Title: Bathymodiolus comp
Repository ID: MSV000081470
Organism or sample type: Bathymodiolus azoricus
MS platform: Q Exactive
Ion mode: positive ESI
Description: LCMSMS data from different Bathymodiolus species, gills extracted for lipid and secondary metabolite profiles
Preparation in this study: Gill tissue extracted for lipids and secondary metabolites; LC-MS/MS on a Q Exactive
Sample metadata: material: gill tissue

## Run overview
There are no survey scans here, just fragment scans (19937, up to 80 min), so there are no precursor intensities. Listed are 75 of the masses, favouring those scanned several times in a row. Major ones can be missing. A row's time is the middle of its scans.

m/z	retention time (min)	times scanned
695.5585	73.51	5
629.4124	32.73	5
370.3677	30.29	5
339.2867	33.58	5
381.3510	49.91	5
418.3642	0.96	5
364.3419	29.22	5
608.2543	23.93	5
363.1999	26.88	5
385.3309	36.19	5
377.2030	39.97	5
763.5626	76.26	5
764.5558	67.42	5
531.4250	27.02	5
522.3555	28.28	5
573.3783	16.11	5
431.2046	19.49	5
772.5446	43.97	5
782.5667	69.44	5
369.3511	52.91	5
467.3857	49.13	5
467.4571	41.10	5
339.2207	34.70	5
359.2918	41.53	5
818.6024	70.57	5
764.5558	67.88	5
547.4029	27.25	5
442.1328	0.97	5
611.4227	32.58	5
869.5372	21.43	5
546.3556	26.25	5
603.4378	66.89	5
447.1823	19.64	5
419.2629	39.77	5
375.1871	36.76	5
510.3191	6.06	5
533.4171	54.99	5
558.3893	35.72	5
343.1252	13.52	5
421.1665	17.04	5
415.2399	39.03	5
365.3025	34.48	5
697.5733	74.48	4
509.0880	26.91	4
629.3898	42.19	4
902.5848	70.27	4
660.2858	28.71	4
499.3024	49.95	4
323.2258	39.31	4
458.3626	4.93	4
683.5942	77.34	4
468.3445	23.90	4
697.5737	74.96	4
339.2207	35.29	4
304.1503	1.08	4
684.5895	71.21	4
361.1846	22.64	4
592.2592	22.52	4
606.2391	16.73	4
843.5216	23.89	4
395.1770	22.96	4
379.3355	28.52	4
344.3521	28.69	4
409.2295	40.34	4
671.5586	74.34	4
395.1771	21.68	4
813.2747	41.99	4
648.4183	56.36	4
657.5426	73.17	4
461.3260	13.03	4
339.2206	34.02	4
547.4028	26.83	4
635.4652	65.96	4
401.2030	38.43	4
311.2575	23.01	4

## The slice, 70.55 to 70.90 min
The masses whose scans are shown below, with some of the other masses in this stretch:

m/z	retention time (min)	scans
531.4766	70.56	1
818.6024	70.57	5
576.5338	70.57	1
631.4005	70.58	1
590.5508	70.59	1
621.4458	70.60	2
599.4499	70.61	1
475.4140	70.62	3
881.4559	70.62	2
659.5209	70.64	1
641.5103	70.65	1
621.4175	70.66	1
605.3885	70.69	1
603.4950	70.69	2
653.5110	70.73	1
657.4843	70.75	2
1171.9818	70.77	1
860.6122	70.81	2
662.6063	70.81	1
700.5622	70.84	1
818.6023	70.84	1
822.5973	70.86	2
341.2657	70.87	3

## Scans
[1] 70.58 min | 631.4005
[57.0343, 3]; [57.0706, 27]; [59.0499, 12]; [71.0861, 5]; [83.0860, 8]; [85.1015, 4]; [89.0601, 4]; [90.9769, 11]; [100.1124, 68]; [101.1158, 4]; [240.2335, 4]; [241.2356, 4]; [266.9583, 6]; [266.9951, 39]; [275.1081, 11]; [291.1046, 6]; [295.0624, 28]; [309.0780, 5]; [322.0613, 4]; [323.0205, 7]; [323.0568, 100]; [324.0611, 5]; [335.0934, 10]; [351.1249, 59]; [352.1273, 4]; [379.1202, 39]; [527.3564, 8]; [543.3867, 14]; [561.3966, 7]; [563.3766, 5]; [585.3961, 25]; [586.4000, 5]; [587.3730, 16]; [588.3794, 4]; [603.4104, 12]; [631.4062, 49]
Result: Mass differences fit CH2O2 to 585.3961. Fragments with one fitting formula: 100.1124 C6H14N+, 83.0860 C6H11+, 59.0499 C3H7O+, 57.0706 C4H9+.

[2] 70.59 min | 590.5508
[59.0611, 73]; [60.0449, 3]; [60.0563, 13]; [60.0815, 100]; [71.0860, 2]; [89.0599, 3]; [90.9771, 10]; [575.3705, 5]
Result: Fragments with one fitting formula: 60.0815 C3H10N+, 59.0611 C2H7N2+.

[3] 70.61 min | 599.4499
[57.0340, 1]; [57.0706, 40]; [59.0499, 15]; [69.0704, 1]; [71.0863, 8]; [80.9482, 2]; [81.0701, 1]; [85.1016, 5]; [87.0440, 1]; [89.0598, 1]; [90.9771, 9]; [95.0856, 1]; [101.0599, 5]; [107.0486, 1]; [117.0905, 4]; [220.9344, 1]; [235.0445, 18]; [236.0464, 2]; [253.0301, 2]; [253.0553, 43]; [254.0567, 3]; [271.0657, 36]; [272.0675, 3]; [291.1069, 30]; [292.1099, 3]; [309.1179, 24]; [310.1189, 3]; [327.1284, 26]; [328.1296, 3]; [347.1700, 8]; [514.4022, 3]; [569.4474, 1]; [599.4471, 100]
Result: Fragments with one fitting formula: 101.0599 C5H9O2+, 85.1016 C6H13+, 71.0863 C5H11+, 59.0499 C3H7O+, 57.0706 C4H9+.

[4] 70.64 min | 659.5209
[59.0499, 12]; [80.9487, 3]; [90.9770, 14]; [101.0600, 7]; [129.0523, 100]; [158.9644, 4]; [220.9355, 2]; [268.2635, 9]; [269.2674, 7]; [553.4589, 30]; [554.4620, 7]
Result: Tentative composition C39H72NaO6+.
Assigned peaks:
- 59.0499 = C3H7O+
- 101.0600 = C5H9O2+
- 129.0523 = C4H10NaO3+
- 553.4589 = C35H62NaO3+

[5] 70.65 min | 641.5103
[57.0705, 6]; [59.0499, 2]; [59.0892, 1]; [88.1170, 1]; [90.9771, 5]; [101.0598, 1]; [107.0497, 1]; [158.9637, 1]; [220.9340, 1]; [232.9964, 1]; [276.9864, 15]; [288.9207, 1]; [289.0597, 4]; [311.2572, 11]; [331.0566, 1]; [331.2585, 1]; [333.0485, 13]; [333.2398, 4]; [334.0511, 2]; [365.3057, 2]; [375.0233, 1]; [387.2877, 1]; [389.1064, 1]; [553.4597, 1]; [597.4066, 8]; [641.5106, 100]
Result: Tentative composition C39H70NaO5+. A better scan would help confirm this.

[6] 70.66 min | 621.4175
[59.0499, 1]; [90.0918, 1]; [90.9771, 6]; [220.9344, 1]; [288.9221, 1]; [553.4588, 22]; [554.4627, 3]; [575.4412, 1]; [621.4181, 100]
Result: Fragments with one fitting formula: 90.0918 C4H12NO+, 59.0499 C3H7O+.

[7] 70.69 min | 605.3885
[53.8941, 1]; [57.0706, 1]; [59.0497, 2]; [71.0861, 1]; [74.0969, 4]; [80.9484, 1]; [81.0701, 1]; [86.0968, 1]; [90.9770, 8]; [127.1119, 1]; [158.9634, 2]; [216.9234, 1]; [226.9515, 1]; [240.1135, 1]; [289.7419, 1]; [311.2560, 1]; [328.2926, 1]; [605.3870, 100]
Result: Fragments with one fitting formula: 127.1119 C8H15O+, 86.0968 C5H12N+, 81.0701 C6H9+, 74.0969 C4H12N+, 71.0861 C5H11+, 59.0497 C3H7O+, 57.0706 C4H9+.

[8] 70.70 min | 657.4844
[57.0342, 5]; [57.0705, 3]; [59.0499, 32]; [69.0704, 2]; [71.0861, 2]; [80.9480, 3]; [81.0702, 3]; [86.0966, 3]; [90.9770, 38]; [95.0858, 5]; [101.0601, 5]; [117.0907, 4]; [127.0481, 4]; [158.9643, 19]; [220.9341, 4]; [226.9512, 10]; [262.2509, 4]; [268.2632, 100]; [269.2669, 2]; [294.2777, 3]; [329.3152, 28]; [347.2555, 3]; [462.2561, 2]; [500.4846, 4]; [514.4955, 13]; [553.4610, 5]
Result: Tentative composition C39H70KO5+. This ion alone may not settle the call. Some main peaks are unassigned, so the spectrum may be mixed.

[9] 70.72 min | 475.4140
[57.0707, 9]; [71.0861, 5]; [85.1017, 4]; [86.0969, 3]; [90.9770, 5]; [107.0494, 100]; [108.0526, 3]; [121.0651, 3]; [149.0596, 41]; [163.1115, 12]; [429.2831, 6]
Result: [M+H]+ of C31H54O3; a weak lead is octadecyl 3-(3-tert-butyl-4-hydroxyphenyl)propanoate, CCCCCCCCCCCCCCCCCCOC(=O)CCc1ccc(O)c(C(C)(C)C)c1 or something close to it.
Assigned peaks:
- 57.0707 = C4H9+
- 71.0861 = C5H11+
- 85.1017 = C6H13+
- 107.0494 = C7H7O+
- 149.0596 = C9H9O2+
- 163.1115 = C11H15O+
Possible structures for C31H54O3 [M+H]+ (probability):
- 17% octadecyl 3-(3-tert-butyl-4-hydroxyphenyl)propanoate, CCCCCCCCCCCCCCCCCCOC(=O)CCc1ccc(O)c(C(C)(C)C)c1
- 5% tetradecyl 3-(3,5-ditert-butyl-4-hydroxyphenyl)propanoate, CCCCCCCCCCCCCCOC(=O)CCc1cc(C(C)(C)C)c(O)c(C(C)(C)C)c1
- 78% none of these

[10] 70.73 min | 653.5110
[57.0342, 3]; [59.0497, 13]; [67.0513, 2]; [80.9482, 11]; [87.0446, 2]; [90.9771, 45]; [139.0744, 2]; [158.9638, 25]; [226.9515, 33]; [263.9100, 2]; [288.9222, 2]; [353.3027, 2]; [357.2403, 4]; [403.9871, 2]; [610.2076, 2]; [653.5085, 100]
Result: Reads as inorganic or metal-containing ion.

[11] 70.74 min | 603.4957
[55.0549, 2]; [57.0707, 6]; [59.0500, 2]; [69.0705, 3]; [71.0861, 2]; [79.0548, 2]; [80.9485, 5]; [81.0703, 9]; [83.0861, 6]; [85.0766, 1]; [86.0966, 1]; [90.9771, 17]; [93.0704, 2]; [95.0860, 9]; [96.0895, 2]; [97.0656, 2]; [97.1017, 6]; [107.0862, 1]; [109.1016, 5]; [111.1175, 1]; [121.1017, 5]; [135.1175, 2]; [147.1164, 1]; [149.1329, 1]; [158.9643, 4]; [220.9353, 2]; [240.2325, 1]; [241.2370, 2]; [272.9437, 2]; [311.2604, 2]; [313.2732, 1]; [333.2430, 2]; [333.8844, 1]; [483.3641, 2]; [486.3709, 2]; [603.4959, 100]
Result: Fragments with one fitting formula: 149.1329 C11H17+, 135.1175 C10H15+, 121.1017 C9H13+, 111.1175 C8H15+, 109.1016 C8H13+, 107.0862 C8H11+, 97.1017 C7H13+, 97.0656 C6H9O+, 95.0860 C7H11+, 93.0704 C7H9+, 86.0966 C5H12N+, 85.0766 C4H9N2+, 83.0861 C6H11+, 81.0703 C6H9+, 79.0548 C6H7+, 71.0861 C5H11+, 69.0705 C5H9+, 55.0549 C4H7+.

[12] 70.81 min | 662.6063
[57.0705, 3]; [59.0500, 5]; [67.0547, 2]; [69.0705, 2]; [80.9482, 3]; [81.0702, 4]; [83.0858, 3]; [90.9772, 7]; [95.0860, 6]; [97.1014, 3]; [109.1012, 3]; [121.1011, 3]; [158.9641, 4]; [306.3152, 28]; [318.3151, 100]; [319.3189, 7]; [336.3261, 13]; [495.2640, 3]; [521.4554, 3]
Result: The ion is C42H80NO4+.

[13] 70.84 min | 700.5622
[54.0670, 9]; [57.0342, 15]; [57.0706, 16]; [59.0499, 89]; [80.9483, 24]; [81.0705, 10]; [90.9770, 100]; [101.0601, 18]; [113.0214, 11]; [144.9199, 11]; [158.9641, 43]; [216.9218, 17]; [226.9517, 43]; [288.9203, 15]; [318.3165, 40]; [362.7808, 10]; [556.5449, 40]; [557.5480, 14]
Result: Fragments with one fitting formula: 101.0601 C5H9O2+, 81.0705 C6H9+, 59.0499 C3H7O+, 57.0706 C4H9+, 57.0342 C3H5O+.

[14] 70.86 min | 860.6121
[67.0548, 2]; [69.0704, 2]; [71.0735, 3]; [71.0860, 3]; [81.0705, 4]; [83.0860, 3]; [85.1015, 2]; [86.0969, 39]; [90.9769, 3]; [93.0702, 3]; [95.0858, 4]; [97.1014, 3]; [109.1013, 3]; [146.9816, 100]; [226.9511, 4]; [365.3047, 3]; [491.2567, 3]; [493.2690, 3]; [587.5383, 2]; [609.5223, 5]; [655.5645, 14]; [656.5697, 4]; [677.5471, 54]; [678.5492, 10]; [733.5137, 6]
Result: Tentative composition C48H88NNaO8P+.
Assigned peaks:
- 81.0705 = C6H9+
- 86.0969 = C5H12N+
- 95.0858 = C7H11+
- 146.9816 = C2H5NaO4P+
- 655.5645 = C41H76NaO4+
- 733.5137 = C41H75NaO7P+

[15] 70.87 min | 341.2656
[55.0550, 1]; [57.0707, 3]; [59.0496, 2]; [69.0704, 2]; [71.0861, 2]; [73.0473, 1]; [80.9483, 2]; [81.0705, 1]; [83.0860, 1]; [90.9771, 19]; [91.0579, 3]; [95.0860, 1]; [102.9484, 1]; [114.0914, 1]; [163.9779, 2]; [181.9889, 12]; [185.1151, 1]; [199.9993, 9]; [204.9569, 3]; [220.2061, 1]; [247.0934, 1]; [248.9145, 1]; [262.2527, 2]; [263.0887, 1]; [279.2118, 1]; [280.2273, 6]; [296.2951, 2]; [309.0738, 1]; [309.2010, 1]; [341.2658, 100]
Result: Fragments with one fitting formula: 71.0861 C5H11+, 69.0704 C5H9+, 59.0496 C3H7O+, 57.0707 C4H9+.

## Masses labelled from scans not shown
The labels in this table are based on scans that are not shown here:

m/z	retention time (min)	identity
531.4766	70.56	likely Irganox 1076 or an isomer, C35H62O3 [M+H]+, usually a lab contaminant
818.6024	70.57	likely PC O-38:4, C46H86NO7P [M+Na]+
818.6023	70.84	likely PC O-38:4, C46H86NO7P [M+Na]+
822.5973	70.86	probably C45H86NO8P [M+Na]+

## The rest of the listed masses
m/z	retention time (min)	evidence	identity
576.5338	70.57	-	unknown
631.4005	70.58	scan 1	unknown
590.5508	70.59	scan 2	unknown
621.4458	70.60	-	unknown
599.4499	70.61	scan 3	unknown
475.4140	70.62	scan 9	tentatively octadecyl 3-(3-tert-butyl-4-hydroxyphenyl)propanoate or an isomer, C31H54O3 [M+H]+, usually a lab contaminant
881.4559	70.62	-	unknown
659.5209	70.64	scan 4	tentatively C39H72NaO6+
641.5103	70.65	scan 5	tentatively C39H70NaO5+
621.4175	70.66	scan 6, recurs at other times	unknown (perhaps background, or a peak's tail)
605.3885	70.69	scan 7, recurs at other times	unknown (perhaps background, or a peak's tail)
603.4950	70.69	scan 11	unknown
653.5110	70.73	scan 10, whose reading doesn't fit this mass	unknown
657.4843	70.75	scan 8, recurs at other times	tentatively C39H70KO5+ (the spectrum may be mixed) (perhaps background, or a peak's tail)
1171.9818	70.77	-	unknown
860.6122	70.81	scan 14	tentatively C48H88NNaO8P+
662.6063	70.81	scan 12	probably C42H80NO4+
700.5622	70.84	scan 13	unknown
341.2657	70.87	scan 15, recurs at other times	unknown (perhaps background, or a peak's tail)